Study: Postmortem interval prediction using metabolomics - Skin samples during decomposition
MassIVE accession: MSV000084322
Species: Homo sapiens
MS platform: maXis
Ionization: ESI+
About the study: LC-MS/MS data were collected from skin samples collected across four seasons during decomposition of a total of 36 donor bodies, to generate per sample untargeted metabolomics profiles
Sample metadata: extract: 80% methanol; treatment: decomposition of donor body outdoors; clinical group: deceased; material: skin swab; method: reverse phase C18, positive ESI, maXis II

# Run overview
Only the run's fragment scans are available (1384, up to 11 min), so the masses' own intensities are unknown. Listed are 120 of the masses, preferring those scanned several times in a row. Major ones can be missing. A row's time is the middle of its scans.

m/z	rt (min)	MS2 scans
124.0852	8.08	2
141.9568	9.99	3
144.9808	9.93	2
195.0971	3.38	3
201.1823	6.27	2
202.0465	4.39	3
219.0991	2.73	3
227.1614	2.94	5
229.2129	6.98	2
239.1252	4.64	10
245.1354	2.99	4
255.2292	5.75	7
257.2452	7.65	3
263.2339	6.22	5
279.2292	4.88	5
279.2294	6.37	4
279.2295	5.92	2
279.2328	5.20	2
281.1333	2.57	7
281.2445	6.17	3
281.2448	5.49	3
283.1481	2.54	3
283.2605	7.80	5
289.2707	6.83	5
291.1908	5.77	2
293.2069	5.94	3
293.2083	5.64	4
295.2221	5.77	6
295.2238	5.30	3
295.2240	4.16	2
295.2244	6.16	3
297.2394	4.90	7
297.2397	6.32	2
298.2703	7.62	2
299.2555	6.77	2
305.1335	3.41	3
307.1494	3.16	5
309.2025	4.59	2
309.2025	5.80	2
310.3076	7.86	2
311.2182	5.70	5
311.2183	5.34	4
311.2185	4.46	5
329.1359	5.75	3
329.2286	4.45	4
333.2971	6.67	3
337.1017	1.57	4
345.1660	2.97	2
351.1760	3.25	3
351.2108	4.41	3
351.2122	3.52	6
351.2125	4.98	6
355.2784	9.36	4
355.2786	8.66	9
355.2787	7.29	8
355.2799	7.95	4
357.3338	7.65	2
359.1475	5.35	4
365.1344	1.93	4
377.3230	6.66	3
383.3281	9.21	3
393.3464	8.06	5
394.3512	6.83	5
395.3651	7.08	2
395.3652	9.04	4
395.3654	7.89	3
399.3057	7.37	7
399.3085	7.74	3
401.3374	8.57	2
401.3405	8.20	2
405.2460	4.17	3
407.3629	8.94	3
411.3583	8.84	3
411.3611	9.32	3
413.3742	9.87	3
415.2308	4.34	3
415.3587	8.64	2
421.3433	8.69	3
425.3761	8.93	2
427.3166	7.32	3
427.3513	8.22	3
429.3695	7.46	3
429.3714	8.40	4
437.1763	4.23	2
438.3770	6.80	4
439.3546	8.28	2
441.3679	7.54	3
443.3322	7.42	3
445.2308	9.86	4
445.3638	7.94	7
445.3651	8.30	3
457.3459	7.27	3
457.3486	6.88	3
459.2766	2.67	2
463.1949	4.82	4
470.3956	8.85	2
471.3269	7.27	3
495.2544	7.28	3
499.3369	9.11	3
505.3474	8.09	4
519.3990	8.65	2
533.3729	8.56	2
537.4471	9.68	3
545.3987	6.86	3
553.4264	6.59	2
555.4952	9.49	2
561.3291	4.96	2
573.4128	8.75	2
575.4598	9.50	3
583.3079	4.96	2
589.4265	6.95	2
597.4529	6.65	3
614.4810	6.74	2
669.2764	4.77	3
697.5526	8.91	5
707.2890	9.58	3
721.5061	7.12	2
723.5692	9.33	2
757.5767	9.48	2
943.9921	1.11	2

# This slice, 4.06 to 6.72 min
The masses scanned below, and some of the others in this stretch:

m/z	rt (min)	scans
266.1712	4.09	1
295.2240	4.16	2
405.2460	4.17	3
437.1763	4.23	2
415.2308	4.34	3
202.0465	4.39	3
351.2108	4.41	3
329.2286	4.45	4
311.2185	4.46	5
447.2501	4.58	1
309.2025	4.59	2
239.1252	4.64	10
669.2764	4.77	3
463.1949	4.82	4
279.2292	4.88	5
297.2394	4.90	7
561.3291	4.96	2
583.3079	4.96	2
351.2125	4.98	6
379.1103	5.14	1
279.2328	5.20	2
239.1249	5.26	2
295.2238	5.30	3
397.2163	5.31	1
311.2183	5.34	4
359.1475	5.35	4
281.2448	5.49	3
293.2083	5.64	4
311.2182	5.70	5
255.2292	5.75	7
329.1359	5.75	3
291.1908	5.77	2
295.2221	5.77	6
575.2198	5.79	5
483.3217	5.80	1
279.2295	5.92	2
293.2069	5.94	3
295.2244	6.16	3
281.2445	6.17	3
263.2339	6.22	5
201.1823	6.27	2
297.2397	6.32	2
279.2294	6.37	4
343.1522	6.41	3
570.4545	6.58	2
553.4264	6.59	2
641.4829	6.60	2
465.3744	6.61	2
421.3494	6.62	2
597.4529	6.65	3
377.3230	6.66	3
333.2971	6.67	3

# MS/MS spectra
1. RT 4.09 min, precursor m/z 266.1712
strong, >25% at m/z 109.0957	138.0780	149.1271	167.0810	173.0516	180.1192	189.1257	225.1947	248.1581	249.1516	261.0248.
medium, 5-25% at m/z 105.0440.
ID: The ion is C13H25NNaO3+. Another ion of the same compound would help confirm this.

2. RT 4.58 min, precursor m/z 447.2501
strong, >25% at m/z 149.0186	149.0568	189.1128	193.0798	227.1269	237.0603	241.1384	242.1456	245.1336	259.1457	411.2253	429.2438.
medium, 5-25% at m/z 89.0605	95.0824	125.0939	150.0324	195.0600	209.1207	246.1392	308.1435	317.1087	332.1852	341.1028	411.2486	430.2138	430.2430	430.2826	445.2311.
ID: Precursor loses H2O to 429.2438. Fragments with one fitting formula: 89.0605 C4H9O2+. Formula: undetermined. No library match.

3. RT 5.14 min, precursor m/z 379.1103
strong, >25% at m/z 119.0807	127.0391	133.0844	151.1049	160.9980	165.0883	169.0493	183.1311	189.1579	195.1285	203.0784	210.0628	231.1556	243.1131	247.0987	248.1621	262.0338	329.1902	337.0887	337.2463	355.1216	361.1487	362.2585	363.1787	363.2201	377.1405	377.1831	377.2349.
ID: Tentative composition C20H20NaO6+. Another ion of the same compound would help confirm this. Much of the strong signal is not assigned to this ion.

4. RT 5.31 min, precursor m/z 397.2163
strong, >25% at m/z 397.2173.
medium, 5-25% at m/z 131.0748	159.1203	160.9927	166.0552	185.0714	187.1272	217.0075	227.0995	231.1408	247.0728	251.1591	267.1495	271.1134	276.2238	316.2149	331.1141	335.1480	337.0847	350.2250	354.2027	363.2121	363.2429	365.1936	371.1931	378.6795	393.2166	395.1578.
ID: Precursor loses CH4O to 365.1936, C6H10O4 to 251.1591. Formula: undetermined. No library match.

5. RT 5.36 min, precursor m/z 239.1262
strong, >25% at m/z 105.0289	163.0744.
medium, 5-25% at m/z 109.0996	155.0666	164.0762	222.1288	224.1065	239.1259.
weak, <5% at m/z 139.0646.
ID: C13H19O4+; most likely C13H18O4 as [M+H]+. No structure assigned. Likely class: Benzene and substituted derivatives.
Peak assignments:
  109.0996: C8H13+
  163.0744: C10H11O2+ loss of C3H8O2
  239.1259: precursor

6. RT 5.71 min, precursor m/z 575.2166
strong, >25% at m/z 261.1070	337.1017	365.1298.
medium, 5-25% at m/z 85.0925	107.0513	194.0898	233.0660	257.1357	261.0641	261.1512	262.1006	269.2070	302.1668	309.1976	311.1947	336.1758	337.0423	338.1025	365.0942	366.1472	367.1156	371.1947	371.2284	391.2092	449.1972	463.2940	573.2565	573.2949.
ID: Tentative composition C31H36NaO9+. This scan alone may not settle the call.
Peak assignments:
  233.0660: C9H13O7+
  261.1070: C13H18NaO4+
  261.1512: C16H21O3+
  337.1017: C18H18NaO5+
  371.1947: C24H28NaO2+

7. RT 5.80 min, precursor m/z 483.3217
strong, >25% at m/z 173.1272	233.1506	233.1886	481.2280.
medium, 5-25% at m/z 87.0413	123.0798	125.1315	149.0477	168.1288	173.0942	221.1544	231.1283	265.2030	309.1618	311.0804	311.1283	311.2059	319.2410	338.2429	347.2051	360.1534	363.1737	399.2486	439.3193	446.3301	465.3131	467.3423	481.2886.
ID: Precursor loses H2O to 465.3131. Fragments with one fitting formula: 125.1315 C9H17+. Formula: undetermined. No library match.

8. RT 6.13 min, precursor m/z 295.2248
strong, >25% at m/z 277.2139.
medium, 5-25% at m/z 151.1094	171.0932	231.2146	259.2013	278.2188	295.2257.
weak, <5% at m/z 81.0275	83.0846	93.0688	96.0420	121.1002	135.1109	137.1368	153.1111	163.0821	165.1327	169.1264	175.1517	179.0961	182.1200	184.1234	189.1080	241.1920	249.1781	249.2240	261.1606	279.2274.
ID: C18H31O3+; most likely C18H30O3 as [M+H]+. No structure assigned.
Peak assignments:
  121.1002: C9H13+
  277.2139: C18H29O2+ loss of H2O
  295.2257: precursor

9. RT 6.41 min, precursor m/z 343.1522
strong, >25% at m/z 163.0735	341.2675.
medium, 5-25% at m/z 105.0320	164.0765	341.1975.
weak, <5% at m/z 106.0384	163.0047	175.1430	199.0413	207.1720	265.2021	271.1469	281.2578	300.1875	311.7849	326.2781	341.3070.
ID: Tentative composition C20H23O5+. Much of the strong signal is not assigned to this ion.

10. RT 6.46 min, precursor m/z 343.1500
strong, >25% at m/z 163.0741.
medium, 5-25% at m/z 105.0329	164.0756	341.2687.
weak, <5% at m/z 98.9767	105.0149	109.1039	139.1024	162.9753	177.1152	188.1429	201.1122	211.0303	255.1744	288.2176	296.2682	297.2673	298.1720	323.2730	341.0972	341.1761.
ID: Tentatively Di(propylene glycol) dibenzoate, CC(COCC(C)OC(=O)c1ccccc1)OC(=O)c1ccccc1 (C20H22O5, [M+H]+). This scan alone may not settle the call.
Peak assignments:
  105.0329: C7H5O+
  163.0741: C10H11O2+
Chance of each structure for C20H22O5 [M+H]+:
  Di(propylene glycol) dibenzoate, CC(COCC(C)OC(=O)c1ccccc1)OC(=O)c1ccccc1 (0.57)
  2-(2-benzoyloxypropoxy)propyl benzoate, CC(COC(=O)c1ccccc1)OCC(C)OC(=O)c1ccccc1 (0.07)
  3-(3-benzoyloxypropoxy)propyl benzoate, O=C(OCCCOCCCOC(=O)c1ccccc1)c1ccccc1 (0.06)
  none of these (0.30)

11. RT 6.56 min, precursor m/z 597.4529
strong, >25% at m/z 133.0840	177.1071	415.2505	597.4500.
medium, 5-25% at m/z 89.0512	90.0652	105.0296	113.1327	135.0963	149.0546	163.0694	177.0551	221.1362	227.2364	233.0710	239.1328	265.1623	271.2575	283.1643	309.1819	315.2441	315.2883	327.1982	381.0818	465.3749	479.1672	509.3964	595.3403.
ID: Fragments with one fitting formula: 113.1327 C8H17+. Formula: undetermined. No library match.

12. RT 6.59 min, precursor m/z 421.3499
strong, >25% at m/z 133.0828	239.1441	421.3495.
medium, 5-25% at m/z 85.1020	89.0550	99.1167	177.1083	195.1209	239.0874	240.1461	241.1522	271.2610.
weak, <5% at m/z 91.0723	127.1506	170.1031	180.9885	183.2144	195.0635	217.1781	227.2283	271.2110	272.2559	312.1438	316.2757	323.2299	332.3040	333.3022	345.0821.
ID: The ion is C23H49O6+. This scan alone may not settle the call. Much of the strong signal is not assigned to this ion.

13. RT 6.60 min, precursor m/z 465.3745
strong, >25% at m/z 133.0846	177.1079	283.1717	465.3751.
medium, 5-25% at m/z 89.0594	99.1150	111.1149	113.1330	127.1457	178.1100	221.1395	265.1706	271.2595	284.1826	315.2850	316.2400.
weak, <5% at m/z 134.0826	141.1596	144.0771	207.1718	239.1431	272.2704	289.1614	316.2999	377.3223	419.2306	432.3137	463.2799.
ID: Tentative composition C25H53O7+. This scan alone may not settle the call.

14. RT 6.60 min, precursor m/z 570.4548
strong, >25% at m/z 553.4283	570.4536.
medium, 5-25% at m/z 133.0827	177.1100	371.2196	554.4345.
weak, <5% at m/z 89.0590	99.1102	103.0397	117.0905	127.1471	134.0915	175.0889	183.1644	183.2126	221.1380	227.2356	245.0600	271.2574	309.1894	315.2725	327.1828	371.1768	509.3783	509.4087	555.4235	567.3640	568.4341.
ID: Tentative composition C29H64NO9+. Another ion of the same compound would help confirm this.

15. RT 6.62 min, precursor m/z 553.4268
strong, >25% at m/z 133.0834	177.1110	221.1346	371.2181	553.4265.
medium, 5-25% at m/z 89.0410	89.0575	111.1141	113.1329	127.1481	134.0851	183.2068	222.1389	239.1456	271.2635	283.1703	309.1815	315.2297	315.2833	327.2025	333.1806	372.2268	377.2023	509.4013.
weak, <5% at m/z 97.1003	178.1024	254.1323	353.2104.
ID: Tentative composition C29H61O9+. This scan alone may not settle the call.

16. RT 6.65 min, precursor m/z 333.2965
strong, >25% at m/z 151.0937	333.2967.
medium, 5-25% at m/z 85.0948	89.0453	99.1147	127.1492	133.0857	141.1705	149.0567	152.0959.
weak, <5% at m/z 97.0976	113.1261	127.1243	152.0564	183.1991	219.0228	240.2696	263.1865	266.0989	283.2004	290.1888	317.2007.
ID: Tentative composition C19H41O4+. Much of the strong signal is not assigned to this ion.

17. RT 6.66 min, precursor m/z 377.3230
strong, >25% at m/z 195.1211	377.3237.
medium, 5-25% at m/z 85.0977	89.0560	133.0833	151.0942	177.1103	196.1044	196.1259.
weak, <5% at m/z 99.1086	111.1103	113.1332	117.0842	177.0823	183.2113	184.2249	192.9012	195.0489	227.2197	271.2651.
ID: C21H45O5+; most likely C21H44O5 as [M+H]+. No structure assigned. This scan alone may not settle the call.
Peak assignments:
  183.2113: C13H27+
  195.1211: C8H19O5+
  271.2651: C17H35O2+
  377.3237: precursor
Chance of each structure for C21H44O5 [M+H]+:
  2-[2-[2-(2-tridecoxyethoxy)ethoxy]ethoxy]ethanol, CCCCCCCCCCCCCOCCOCCOCCOCCO (0.30)
  2-[2-[2-(2-tridecan-6-yloxyethoxy)ethoxy]ethoxy]ethanol, CCCCCCCC(CCCCC)OCCOCCOCCOCCO (0.07)
  2-[2-[2-(2-tridecan-7-yloxyethoxy)ethoxy]ethoxy]ethanol, CCCCCCC(CCCCCC)OCCOCCOCCOCCO (0.06)
  2-[2-[2-(2-tridecan-5-yloxyethoxy)ethoxy]ethoxy]ethanol, CCCCCCCCC(CCCC)OCCOCCOCCOCCO (0.04)
  1-[2-[2-[2-(2-hexoxyethoxy)ethoxy]ethoxy]ethoxy]heptane, CCCCCCCOCCOCCOCCOCCOCCCCCC (0.04)
  none of these (0.49)

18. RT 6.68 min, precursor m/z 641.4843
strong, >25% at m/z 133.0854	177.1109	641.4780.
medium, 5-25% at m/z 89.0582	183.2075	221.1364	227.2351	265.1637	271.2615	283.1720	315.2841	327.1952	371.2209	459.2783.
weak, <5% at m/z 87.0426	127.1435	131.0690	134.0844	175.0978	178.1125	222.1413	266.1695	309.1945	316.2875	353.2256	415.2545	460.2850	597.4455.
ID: C33H69O11+; most likely C33H68O11 as [M+H]+. No structure assigned.
Peak assignments:
  87.0426: C4H7O2+
  89.0582: C4H9O2+
  131.0690: C6H11O3+
  133.0854: C6H13O3+
  175.0978: C8H15O4+
  177.1109: C8H17O4+
  221.1364: C10H21O5+
  227.2351: C15H31O+
  265.1637: C12H25O6+
  271.2615: C17H35O2+
  283.1720: C19H23O2+
  327.1952: C21H27O3+
  415.2545: C18H39O10+
  459.2783: C20H43O11+
  641.4780: precursor
Chance of each structure for C33H68O11 [M+H]+:
  C13-Alcohol-10-ethoxylate, CCCCCCCCCCCCCOCCOCCOCCOCCOCCOCCOCCOCCOCCOCCO (0.17)
  CC(C)CCCCCCCCCCOCCOCCOCCOCCOCCOCCOCCOCCOCCOCCO (0.05)
  none of these (0.78)

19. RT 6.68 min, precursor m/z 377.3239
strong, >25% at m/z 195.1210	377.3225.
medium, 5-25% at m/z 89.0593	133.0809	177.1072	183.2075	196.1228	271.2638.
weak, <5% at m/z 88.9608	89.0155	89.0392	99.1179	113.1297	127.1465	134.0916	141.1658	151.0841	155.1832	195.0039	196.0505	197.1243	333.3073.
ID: C21H45O5+; most likely C21H44O5 as [M+H]+. No structure assigned. This scan alone may not settle the call.
Peak assignments:
  127.1465: C9H19+
  195.1210: C8H19O5+
  271.2638: C17H35O2+
  377.3225: precursor
Chance of each structure for C21H44O5 [M+H]+:
  2-[2-[2-(2-tridecoxyethoxy)ethoxy]ethoxy]ethanol, CCCCCCCCCCCCCOCCOCCOCCOCCO (0.31)
  2-[2-[2-(2-tridecan-6-yloxyethoxy)ethoxy]ethoxy]ethanol, CCCCCCCC(CCCCC)OCCOCCOCCOCCO (0.04)
  2-[2-[2-(2-tridecan-7-yloxyethoxy)ethoxy]ethoxy]ethanol, CCCCCCC(CCCCCC)OCCOCCOCCOCCO (0.03)
  2-[2-[2-(2-tridecan-5-yloxyethoxy)ethoxy]ethoxy]ethanol, CCCCCCCCC(CCCC)OCCOCCOCCOCCO (0.03)
  none of these (0.59)

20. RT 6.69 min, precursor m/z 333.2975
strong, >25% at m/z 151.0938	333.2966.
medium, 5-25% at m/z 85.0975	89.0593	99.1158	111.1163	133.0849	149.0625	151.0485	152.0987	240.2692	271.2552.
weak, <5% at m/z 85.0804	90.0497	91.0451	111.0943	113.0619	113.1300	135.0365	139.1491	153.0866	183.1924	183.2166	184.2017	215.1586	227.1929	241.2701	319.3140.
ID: The ion is C19H41O4+. This scan alone may not settle the call. Much of the strong signal is not assigned to this ion.

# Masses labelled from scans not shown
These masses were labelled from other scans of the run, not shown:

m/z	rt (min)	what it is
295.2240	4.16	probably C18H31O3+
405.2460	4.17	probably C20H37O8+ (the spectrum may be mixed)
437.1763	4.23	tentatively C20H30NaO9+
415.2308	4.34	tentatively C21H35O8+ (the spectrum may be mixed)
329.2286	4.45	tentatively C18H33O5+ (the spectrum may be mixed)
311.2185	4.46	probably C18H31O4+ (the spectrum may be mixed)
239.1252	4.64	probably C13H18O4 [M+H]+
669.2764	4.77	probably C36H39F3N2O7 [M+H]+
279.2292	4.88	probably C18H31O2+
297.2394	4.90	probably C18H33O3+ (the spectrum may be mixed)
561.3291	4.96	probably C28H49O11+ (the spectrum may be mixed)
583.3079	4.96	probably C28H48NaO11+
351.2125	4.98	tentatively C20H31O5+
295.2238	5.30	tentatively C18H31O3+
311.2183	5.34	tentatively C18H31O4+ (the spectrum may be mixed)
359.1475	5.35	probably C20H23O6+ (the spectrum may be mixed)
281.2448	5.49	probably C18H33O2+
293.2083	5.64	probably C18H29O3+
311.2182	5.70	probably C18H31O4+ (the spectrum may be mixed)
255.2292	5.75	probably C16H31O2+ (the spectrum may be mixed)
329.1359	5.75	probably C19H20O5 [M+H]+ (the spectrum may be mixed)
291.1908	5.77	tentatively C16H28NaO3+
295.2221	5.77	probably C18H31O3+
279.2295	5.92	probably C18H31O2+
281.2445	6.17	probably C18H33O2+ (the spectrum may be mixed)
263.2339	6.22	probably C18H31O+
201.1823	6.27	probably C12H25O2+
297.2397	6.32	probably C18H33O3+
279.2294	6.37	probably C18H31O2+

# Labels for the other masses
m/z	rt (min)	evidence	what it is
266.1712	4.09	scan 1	probably C13H25NNaO3+
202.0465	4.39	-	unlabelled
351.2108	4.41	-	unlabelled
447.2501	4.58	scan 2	unlabelled
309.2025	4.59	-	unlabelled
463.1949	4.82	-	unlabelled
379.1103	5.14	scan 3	tentatively C20H20NaO6+ (the spectrum may be mixed)
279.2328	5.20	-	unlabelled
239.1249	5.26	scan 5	probably C13H18O4 [M+H]+
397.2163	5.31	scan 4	unlabelled
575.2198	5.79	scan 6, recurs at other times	tentatively C31H36NaO9+ (perhaps background, or a peak's tail)
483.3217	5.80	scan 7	unlabelled
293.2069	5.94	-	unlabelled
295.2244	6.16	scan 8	probably C18H30O3 [M+H]+
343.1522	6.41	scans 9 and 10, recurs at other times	tentatively Di(propylene glycol) dibenzoate, C20H22O5 [M+H]+, usually a lab contaminant (perhaps background, or a peak's tail)
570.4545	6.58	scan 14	tentatively C29H64NO9+, in a PEG-type series, so probably a contaminant
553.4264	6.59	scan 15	tentatively C29H61O9+, in a PEG-type series, so probably a contaminant
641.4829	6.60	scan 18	probably C33H68O11 [M+H]+, in a PEG-type series, so probably a contaminant
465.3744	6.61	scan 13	tentatively C25H53O7+, in a PEG-type series, so probably a contaminant
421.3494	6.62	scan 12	probably C23H49O6+ (the spectrum may be mixed), in a PEG-type series, so probably a contaminant
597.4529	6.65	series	likely a PEG-type polymer or detergent, one of a series 44.026 Da apart in neutral mass
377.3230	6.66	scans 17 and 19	probably C21H44O5 [M+H]+, in a PEG-type series, so probably a contaminant
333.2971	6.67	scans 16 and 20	tentatively C19H41O4+ (the spectrum may be mixed), in a PEG-type series, so probably a contaminant